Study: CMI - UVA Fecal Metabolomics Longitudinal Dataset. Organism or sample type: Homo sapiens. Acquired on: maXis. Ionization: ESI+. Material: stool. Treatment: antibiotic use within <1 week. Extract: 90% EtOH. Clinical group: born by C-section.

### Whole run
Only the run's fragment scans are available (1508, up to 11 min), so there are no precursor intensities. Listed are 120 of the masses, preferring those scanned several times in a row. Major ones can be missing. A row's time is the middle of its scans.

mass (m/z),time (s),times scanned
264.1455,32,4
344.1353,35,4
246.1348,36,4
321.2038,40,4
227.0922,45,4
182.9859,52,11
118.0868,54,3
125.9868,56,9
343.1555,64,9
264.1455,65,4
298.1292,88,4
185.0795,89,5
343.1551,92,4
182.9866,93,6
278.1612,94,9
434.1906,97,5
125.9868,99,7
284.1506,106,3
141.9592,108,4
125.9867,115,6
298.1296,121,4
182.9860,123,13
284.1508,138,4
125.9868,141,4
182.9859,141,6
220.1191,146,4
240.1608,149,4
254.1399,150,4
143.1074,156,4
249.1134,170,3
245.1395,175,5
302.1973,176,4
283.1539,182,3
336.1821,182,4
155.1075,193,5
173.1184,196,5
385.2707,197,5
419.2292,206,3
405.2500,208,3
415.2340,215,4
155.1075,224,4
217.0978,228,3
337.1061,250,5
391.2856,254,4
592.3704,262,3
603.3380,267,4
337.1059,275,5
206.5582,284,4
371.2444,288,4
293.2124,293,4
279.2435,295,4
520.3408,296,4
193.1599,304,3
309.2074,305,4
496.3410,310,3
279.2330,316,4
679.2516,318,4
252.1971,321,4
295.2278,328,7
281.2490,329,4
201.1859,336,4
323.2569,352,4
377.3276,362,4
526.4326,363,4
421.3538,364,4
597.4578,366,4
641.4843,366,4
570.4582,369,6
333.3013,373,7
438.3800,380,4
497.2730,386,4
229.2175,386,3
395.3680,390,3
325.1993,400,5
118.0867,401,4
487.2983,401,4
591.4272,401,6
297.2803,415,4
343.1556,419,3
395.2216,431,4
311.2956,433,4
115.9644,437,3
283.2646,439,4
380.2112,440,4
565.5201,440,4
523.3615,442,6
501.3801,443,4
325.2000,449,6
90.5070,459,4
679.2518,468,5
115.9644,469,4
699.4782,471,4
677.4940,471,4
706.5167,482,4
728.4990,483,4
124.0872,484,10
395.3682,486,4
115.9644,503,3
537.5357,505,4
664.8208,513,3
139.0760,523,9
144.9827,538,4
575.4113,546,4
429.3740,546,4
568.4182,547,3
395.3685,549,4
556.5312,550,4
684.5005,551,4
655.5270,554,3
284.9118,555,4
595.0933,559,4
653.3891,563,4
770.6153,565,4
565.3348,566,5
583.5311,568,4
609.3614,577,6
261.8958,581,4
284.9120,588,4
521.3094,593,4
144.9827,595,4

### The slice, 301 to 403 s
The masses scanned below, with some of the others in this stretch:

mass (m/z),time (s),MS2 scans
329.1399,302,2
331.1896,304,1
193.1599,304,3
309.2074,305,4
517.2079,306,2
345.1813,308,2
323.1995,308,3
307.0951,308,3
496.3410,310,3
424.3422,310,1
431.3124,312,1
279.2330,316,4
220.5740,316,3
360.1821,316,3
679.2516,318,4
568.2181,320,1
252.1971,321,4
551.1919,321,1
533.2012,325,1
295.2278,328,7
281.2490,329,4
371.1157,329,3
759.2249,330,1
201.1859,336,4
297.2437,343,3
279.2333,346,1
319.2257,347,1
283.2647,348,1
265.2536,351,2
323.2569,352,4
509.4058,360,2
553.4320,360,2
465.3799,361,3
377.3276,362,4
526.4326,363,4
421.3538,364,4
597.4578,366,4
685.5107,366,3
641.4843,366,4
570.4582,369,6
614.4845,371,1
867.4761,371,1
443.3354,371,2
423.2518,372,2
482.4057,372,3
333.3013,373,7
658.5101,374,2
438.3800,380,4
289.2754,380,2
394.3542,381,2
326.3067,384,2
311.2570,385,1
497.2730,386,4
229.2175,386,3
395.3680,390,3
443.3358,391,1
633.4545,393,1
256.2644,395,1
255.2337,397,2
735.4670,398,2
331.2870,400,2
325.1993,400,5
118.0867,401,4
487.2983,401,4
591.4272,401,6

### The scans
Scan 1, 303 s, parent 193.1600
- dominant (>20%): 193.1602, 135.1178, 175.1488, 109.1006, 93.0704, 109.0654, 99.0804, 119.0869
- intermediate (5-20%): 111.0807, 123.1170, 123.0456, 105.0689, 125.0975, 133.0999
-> Likely formula C13H20O ([M+H]+, ion C13H21O+).
Candidates for C13H20O [M+H]+, with the chance of each:
- pseudoionone, CC(=O)C=CC=C(C)CCC=C(C)C 16%
- Ionone, CC(=O)C=CC1C(C)=CCCC1(C)C 14%
- other 70%
Peak formulas, by exact mass:
- 193.1602: precursor
- 175.1488: C13H19+
- 135.1178: C10H15+
- 125.0975: C8H13O+
- 123.1170: C9H15+
- 119.0869: C9H11+
- 111.0807: C7H11O+
- 109.1006: C8H13+
- 109.0654: C7H9O+
- 99.0804: C6H11O+
- 93.0704: C7H9+

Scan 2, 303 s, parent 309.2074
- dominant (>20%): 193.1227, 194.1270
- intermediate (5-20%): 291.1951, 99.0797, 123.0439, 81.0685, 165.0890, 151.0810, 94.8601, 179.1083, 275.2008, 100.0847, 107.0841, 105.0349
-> Best ion formula, uncertain: C18H29O4+.
Peak formulas, by exact mass:
- 291.1951: C18H27O3+
- 193.1227: C12H17O2+
- 179.1083: C11H15O2+
- 123.0439: C7H7O2+
- 105.0349: C7H5O+

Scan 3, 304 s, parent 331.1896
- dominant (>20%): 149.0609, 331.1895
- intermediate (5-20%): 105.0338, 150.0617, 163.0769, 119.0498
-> [M+Na]+ of C18H28O4; best candidate, uncertain: 2-(2-heptoxyethoxy)ethyl benzoate, CCCCCCCOCCOCCOC(=O)c1ccccc1.
Candidates for C18H28O4 [M+Na]+, with the chance of each:
- 2-(2-heptoxyethoxy)ethyl benzoate, CCCCCCCOCCOCCOC(=O)c1ccccc1 55%
- other 45%
Peak formulas, by exact mass:
- 331.1895: precursor
- 163.0769: C10H11O2+
- 149.0609: C9H9O2+
- 119.0498: C8H7O+
- 105.0338: C7H5O+

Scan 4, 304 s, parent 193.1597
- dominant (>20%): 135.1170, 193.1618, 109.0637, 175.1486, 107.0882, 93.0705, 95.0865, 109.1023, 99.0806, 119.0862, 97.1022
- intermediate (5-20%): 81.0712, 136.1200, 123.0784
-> Mass differences fit H2O to 175.1486. Fragments with one fitting formula: 135.1170 C10H15+, 119.0862 C9H11+, 109.1023 C8H13+, 97.1022 C7H13+, 95.0865 C7H11+, 93.0705 C7H9+, 81.0712 C6H9+. Formula: undetermined. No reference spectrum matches.

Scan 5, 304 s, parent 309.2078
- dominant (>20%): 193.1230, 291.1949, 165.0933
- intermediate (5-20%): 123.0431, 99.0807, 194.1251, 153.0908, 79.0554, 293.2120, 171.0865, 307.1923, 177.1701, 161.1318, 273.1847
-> Comes out with scan 3, and together they fit one molecule, C18H28O4, as [M+Na]+ there and [M+H]+ here. That would make the ion C18H29O4+.
Peak formulas, by exact mass:
- 291.1949: C18H27O3+
- 273.1847: C18H25O2+
- 193.1230: C12H17O2+
- 153.0908: C9H13O2+
- 99.0807: C6H11O+
- 79.0554: C6H7+

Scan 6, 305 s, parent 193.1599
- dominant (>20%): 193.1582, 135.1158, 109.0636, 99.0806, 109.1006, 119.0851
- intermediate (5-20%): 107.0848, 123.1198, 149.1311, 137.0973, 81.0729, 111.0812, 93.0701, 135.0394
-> Best ion formula, uncertain: C13H21O+.

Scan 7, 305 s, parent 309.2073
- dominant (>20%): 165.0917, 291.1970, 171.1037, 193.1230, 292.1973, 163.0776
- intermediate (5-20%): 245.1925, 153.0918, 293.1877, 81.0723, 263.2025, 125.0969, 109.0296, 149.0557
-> Comes out with scan 3, and together they fit one molecule, C18H28O4, as [M+Na]+ there and [M+H]+ here. The ion is then C18H29O4+.
Peak formulas, by exact mass:
- 291.1970: C18H27O3+
- 263.2025: C17H27O2+
- 245.1925: C17H25O+
- 193.1230: C12H17O2+
- 165.0917: C10H13O2+
- 153.0918: C9H13O2+
- 125.0969: C8H13O+
- 109.0296: C6H5O2+

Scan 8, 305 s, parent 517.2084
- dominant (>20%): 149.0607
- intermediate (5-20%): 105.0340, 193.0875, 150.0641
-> Best ion formula, uncertain: C27H33O10+.
Candidates for C27H32O10 [M+H]+, with the chance of each:
- O=C(CCCC(=O)OCCOCCOC(=O)c1ccccc1)OCCOCCOC(=O)c1ccccc1 (in silico) 15%
- CC(C)(C(=O)OCCOCCOC(=O)c1ccccc1)C(=O)OCCOCCOC(=O)c1ccccc1 (in silico) 3%
- other 82%
Peak formulas, by exact mass:
- 193.0875: C11H13O3+
- 149.0607: C9H9O2+
- 105.0340: C7H5O+

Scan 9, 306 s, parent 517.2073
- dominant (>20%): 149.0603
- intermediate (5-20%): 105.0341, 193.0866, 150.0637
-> Likely formula C27H32O10 ([M+H]+, ion C27H33O10+).
Candidates for C27H32O10 [M+H]+, with the chance of each:
- O=C(CCCC(=O)OCCOCCOC(=O)c1ccccc1)OCCOCCOC(=O)c1ccccc1 (in silico) 15%
- CC(C)(C(=O)OCCOCCOC(=O)c1ccccc1)C(=O)OCCOCCOC(=O)c1ccccc1 (in silico) 3%
- other 82%
Peak formulas, by exact mass:
- 193.0866: C11H13O3+
- 149.0603: C9H9O2+
- 105.0341: C7H5O+

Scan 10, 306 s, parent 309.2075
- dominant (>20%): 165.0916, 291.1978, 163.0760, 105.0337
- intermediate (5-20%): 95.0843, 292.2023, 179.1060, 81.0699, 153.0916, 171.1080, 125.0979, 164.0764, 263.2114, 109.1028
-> Comes out with scan 3, and the two masses fit one molecule, C18H28O4, as [M+Na]+ there and [M+H]+ here. That would make the ion C18H29O4+.
Peak formulas, by exact mass:
- 291.1978: C18H27O3+
- 165.0916: C10H13O2+
- 163.0760: C10H11O2+
- 153.0916: C9H13O2+
- 105.0337: C7H5O+
- 81.0699: C6H9+

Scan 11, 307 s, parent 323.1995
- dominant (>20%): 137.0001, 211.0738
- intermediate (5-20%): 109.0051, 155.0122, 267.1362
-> [M+H]+ of C15H31O5P, probably butyl 3-dibutoxyphosphorylpropanoate, CCCCOC(=O)CCP(=O)(OCCCC)OCCCC.
Candidates for C15H31O5P [M+H]+, with the chance of each:
- butyl 3-dibutoxyphosphorylpropanoate, CCCCOC(=O)CCP(=O)(OCCCC)OCCCC 72%
- other 28%
Peak formulas, by exact mass:
- 267.1362: C11H24O5P+
- 211.0738: C7H16O5P+
- 137.0001: C3H6O4P+
- 109.0051: C2H6O3P+

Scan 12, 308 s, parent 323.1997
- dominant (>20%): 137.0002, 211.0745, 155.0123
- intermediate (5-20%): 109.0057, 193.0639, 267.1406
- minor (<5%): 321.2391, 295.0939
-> Tentative formulas, best first: C15H32O5P+, score 0.18. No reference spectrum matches.

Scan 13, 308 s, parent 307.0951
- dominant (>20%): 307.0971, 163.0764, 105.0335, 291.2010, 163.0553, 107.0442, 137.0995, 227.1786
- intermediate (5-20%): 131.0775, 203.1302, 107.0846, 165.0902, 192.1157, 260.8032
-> Formula: undetermined. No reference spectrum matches.

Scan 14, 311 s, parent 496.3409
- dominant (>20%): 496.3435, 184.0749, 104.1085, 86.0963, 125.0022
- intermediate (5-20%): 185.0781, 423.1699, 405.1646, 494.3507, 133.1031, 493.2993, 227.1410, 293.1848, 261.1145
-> Fragments are those of a lysophosphatidylcholine. Mass fits LPC 16:0, C24H50NO7P, as [M+H]+. Branching and the place of the chain on the backbone are not determined.
Peak formulas, by exact mass:
- 496.3435: precursor
- 227.1410: C9H24O4P+
- 184.0749: C5H15NO4P+
- 104.1085: C5H14NO+
- 86.0963: C5H12N+

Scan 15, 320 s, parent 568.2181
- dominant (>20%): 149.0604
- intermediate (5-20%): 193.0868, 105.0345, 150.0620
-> Likely formula C30H30O10 ([M+NH4]+, ion C30H34NO10+).
Candidates for C30H30O10 [M+NH4]+, with the chance of each:
- O=C(OCCOCCOC(=O)c1ccccc1C(=O)OCCOCCOC(=O)c1ccccc1)c1ccccc1 (in silico) 19%
- other 81%
Peak formulas, by exact mass:
- 193.0868: C11H13O3+
- 149.0604: C9H9O2+
- 105.0345: C7H5O+

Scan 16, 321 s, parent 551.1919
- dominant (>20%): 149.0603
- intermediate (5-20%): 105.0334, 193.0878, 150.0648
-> Elutes with scan 15, and together they fit one molecule, C30H30O10, as [M+NH4]+ there and [M+H]+ here. So this ion is probably C30H31O10+.
Peak formulas, by exact mass:
- 193.0878: C11H13O3+
- 149.0603: C9H9O2+
- 105.0334: C7H5O+

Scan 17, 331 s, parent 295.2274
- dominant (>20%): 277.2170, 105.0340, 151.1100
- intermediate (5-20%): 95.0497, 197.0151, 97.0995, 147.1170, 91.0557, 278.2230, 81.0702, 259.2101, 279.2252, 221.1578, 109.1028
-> Composition C18H31O3+; not identified further.
Peak formulas, by exact mass:
- 277.2170: C18H29O2+
- 147.1170: C11H15+
- 105.0340: C7H5O+
- 95.0497: C6H7O+
- 81.0702: C6H9+

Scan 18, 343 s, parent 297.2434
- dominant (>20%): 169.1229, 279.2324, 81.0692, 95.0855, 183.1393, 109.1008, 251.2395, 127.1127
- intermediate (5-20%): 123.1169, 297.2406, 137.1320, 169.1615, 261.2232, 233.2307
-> Composition C18H33O3+; not identified further.
Peak formulas, by exact mass:
- 297.2406: precursor
- 279.2324: C18H31O2+
- 261.2232: C18H29O+
- 251.2395: C17H31O+
- 183.1393: C11H19O2+
- 169.1229: C10H17O2+
- 127.1127: C8H15O+
- 123.1169: C9H15+
- 109.1008: C8H13+
- 95.0855: C7H11+
- 81.0692: C6H9+

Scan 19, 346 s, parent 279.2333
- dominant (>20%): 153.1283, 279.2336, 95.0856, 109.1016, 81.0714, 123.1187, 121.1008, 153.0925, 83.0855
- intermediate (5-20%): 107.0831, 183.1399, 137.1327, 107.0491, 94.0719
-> Composition C18H31O2+; not identified further.
Peak formulas, by exact mass:
- 279.2336: precursor
- 183.1399: C11H19O2+
- 153.1283: C10H17O+
- 153.0925: C9H13O2+
- 137.1327: C10H17+
- 121.1008: C9H13+
- 109.1016: C8H13+
- 107.0491: C7H7O+
- 95.0856: C7H11+
- 83.0855: C6H11+

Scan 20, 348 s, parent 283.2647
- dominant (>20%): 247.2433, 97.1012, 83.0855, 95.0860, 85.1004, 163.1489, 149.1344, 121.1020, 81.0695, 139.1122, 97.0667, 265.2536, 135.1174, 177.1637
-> Composition C18H35O2+; not identified further.
Peak formulas, by exact mass:
- 265.2536: C18H33O+
- 247.2433: C18H31+
- 139.1122: C9H15O+
- 135.1174: C10H15+
- 121.1020: C9H13+
- 97.1012: C7H13+
- 95.0860: C7H11+
- 83.0855: C6H11+
- 81.0695: C6H9+

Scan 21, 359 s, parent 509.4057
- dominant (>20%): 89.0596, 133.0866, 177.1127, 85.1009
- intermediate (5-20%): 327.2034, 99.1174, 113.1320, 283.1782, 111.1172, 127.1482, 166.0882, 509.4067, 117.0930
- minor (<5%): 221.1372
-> Likely formula C27H56O8 ([M+H]+, ion C27H57O8+).
Candidates for C27H56O8 [M+H]+, with the chance of each:
- CCCCCCCCCCCCCOCCOCCOCCOCCOCCOCCOCCO 13%
- CC(C)CCCCCCCCCCOCCOCCOCCOCCOCCOCCOCCO 9%
- other 78%
Peak formulas, by exact mass:
- 509.4067: precursor
- 327.2034: C14H31O8+
- 127.1482: C9H19+
- 113.1320: C8H17+
- 111.1172: C8H15+
- 99.1174: C7H15+
- 85.1009: C6H13+

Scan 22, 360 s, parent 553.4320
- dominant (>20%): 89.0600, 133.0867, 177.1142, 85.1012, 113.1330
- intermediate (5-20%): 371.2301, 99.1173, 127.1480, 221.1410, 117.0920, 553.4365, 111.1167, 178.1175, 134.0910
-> Likely formula C29H60O9 ([M+H]+, ion C29H61O9+).
Candidates for C29H60O9 [M+H]+, with the chance of each:
- CCCCCCCCCCCCCOCCOCCOCCOCCOCCOCCOCCOCCO 36%
- CC(C)CCCCCCCCCCOCCOCCOCCOCCOCCOCCOCCOCCO 5%
- other 59%
Peak formulas, by exact mass:
- 553.4365: precursor
- 371.2301: C16H35O9+
- 133.0867: C6H13O3+
- 127.1480: C9H19+
- 117.0920: C6H13O2+
- 113.1330: C8H17+
- 111.1167: C8H15+
- 99.1173: C7H15+
- 89.0600: C4H9O2+
- 85.1012: C6H13+

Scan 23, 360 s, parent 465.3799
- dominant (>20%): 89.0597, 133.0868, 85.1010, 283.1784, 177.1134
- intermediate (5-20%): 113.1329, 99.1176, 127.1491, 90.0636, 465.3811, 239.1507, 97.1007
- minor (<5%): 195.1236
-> Likely formula C25H52O7 ([M+H]+, ion C25H53O7+).
Peak formulas, by exact mass:
- 465.3811: precursor
- 239.1507: C10H23O6+
- 195.1236: C8H19O5+
- 127.1491: C9H19+
- 113.1329: C8H17+
- 99.1176: C7H15+
- 97.1007: C7H13+
- 85.1010: C6H13+

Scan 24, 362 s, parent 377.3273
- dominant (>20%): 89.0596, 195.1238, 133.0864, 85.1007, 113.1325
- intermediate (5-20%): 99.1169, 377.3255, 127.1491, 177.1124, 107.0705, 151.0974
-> Likely formula C21H44O5 ([M+H]+, ion C21H45O5+).
Candidates for C21H44O5 [M+H]+, with the chance of each:
- 2-[2-[2-(2-tridecoxyethoxy)ethoxy]ethoxy]ethanol, CCCCCCCCCCCCCOCCOCCOCCOCCO 43%
- 2-[2-[2-[2-(11-methyldodecoxy)ethoxy]ethoxy]ethoxy]ethanol, CC(C)CCCCCCCCCCOCCOCCOCCOCCO 5%
- other 52%
Peak formulas, by exact mass:
- 377.3255: precursor
- 195.1238: C8H19O5+
- 151.0974: C6H15O4+
- 127.1491: C9H19+
- 113.1325: C8H17+
- 107.0705: C4H11O3+
- 99.1169: C7H15+
- 85.1007: C6H13+

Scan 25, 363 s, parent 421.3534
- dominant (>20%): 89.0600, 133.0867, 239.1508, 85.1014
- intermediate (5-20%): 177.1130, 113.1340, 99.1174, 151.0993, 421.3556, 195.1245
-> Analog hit: Laureth-5 | CCCCCCCCCCCCOCCOCCOCCOCCOCCO | [M+H]+ | delta +14.0157 | +CH2. 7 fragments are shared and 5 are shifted. Likely C23H48O6, observed as [M+H]+. Most simply one more CH2 (methylated form or homolog), position undetermined. The link is tentative.
Peak formulas, by exact mass:
- 421.3556: precursor
- 239.1508: C10H23O6+
- 195.1245: C8H19O5+
- 113.1340: C8H17+
- 99.1174: C7H15+
- 85.1014: C6H13+

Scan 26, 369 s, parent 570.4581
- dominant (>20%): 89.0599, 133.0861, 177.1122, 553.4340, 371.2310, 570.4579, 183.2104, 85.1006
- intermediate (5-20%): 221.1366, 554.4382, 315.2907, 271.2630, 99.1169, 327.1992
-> Likely formula C29H60O9 ([M+NH4]+, ion C29H64NO9+). Likely class: Organooxygen compounds.
Candidates for C29H60O9 [M+NH4]+, with the chance of each:
- CCCCCCCCCCCCCOCCOCCOCCOCCOCCOCCOCCOCCO 33%
- CC(C)CCCCCCCCCCOCCOCCOCCOCCOCCOCCOCCOCCO 7%
- other 60%
Peak formulas, by exact mass:
- 570.4579: precursor
- 553.4340: C29H61O9+
- 371.2310: C16H35O9+
- 271.2630: C17H35O2+
- 183.2104: C13H27+
- 177.1122: C8H17O4+
- 133.0861: C6H13O3+
- 99.1169: C7H15+
- 89.0599: C4H9O2+
- 85.1006: C6H13+

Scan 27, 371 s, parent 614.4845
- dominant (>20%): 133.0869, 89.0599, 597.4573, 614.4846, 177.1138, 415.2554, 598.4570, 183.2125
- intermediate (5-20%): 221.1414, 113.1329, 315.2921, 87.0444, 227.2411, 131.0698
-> Composition C31H68NO10+; not identified further.
Peak formulas, by exact mass:
- 614.4846: precursor
- 598.4570: C30H64NO10+
- 597.4573: C31H65O10+
- 415.2554: C18H39O10+
- 315.2921: C19H39O3+
- 221.1414: C13H19NO2+•
- 183.2125: C13H27+
- 177.1138: C8H17O4+
- 133.0869: C6H13O3+
- 131.0698: C6H11O3+
- 113.1329: C8H17+
- 89.0599: C4H9O2+
- 87.0444: C4H7O2+

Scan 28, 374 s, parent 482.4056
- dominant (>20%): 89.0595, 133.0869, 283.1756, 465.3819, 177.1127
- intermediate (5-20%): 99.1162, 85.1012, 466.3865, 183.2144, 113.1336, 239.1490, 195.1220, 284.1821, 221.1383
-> Likely formula C25H52O7 ([M+NH4]+, ion C25H56NO7+). Likely class: Organooxygen compounds.
Peak formulas, by exact mass:
- 465.3819: C25H53O7+
- 283.1756: C12H27O7+
- 239.1490: C10H23O6+
- 113.1336: C8H17+
- 85.1012: C6H13+

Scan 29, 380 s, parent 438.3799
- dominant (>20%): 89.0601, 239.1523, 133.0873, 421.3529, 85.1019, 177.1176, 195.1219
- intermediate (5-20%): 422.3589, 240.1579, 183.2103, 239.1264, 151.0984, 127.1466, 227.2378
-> Likely formula C23H48O6 ([M+NH4]+, ion C23H52NO6+).
Peak formulas, by exact mass:
- 421.3529: C23H49O6+
- 227.2378: C15H31O+
- 85.1019: C6H13+

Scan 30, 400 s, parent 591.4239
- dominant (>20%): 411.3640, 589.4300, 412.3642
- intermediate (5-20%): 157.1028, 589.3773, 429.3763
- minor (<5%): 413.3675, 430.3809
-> Likely formula C35H58O7 ([M+H]+, ion C35H59O7+).
Candidates for C35H58O7 [M+H]+, with the chance of each:
- CCC(CCC(C)C1CCC2C3C(=O)C=C4CC(OC5OC(CO)C(O)C(O)C5O)CCC4(C)C3CCC12C)C(C)C 47%
- other 53%
Peak formulas, by exact mass:
- 429.3763: C29H49O2+
- 411.3640: C29H47O+
- 157.1028: C12H13+

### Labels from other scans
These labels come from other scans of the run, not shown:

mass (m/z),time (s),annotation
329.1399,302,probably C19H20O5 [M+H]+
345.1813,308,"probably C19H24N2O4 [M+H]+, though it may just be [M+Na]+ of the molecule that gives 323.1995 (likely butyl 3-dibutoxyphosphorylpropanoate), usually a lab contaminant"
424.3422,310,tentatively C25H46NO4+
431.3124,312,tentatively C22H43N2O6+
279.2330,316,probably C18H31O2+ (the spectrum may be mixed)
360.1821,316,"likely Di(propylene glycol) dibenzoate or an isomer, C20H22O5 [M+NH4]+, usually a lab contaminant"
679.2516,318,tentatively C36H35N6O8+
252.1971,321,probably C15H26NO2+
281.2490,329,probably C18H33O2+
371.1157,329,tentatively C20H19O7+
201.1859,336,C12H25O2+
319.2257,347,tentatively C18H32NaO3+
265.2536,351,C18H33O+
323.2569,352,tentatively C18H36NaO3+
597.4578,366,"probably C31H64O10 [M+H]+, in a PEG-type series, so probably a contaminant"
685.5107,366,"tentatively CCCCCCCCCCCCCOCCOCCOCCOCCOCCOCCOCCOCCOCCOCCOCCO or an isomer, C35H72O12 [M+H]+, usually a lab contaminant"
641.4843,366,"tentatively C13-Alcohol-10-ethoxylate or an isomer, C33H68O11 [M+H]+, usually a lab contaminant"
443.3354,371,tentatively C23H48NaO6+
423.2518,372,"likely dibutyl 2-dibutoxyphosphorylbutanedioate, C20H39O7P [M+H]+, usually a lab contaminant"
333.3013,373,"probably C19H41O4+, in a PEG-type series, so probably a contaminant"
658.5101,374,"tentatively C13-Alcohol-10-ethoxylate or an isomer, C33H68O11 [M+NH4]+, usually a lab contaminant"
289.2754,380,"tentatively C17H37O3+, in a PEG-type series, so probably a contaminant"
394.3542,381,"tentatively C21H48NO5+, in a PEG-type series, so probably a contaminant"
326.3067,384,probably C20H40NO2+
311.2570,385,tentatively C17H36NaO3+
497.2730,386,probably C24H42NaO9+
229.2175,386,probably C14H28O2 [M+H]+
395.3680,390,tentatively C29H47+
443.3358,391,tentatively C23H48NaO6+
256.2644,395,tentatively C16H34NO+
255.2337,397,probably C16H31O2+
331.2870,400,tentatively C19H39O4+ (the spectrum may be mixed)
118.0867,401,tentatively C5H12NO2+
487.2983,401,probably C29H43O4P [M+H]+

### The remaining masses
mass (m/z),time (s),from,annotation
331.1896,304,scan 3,"tentatively 2-(2-heptoxyethoxy)ethyl benzoate, C18H28O4 [M+Na]+, usually a lab contaminant"
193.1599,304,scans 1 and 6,probably C13H20O [M+H]+
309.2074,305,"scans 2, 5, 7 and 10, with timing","probably [M+H]+ of the molecule that gives 331.1896 (tentatively 2-(2-heptoxyethoxy)ethyl benzoate), usually a lab contaminant"
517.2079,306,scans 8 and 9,probably C27H32O10 [M+H]+
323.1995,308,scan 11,"likely butyl 3-dibutoxyphosphorylpropanoate, C15H31O5P [M+H]+, usually a lab contaminant"
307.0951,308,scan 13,unknown
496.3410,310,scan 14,"LPC 16:0, C24H50NO7P [M+H]+"
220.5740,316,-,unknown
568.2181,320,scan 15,probably C30H30O10 [M+NH4]+
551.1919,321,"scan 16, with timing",probably [M+H]+ of the molecule that gives 568.2181 (C30H30O10)
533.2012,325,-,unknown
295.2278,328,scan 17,C18H31O3+
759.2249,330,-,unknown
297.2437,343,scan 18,C18H33O3+
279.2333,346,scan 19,C18H31O2+
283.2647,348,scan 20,C18H35O2+
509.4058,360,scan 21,"probably C27H56O8 [M+H]+, in a PEG-type series, so probably a contaminant"
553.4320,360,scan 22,"probably C29H60O9 [M+H]+, in a PEG-type series, so probably a contaminant"
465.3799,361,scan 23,"probably C25H52O7 [M+H]+, in a PEG-type series, so probably a contaminant"
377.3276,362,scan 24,"probably C21H44O5 [M+H]+, in a PEG-type series, so probably a contaminant"
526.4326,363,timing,"probably [M+NH4]+ of the molecule that gives 509.4058 (C27H56O8), in a PEG-type series, so probably a contaminant"
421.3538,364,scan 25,"probably C23H48O6 [M+H]+, in a PEG-type series, so probably a contaminant"
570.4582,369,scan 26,"probably C29H60O9 [M+NH4]+, in a PEG-type series, so probably a contaminant"
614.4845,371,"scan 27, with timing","probably [M+NH4]+ of the molecule that gives 597.4578 (C31H64O10), in a PEG-type series, so probably a contaminant"
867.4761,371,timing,"probably [2M+Na]+ of the molecule that gives 423.2518 (likely dibutyl 2-dibutoxyphosphorylbutanedioate), usually a lab contaminant"
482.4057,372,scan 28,"probably C25H52O7 [M+NH4]+, in a PEG-type series, so probably a contaminant"
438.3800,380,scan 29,"probably C23H48O6 [M+NH4]+, in a PEG-type series, so probably a contaminant"
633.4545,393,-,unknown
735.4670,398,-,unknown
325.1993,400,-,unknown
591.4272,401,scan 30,probably C35H58O7 [M+H]+

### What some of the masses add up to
- At 304 s, 2 masses probably come from one molecule, tentatively 2-(2-heptoxyethoxy)ethyl benzoate (C18H28O4), usually a lab contaminant: 331.1896 [M+Na]+ and 309.2074 [M+H]+.
- At 320 s, 2 masses probably come from one molecule, C30H30O10: 568.2181 [M+NH4]+ and 551.1919 [M+H]+.
- At 360 s, 2 masses probably come from one molecule, C27H56O8, in a PEG-type series, so probably a contaminant: 509.4058 [M+H]+ and 526.4326 [M+NH4]+.
- At 366 s, 2 masses probably come from one molecule, C31H64O10, in a PEG-type series, so probably a contaminant: 597.4578 [M+H]+ and 614.4845 [M+NH4]+.
- At 372 s, 2 masses probably come from one molecule, likely dibutyl 2-dibutoxyphosphorylbutanedioate (C20H39O7P), usually a lab contaminant: 423.2518 [M+H]+ and 867.4761 [2M+Na]+.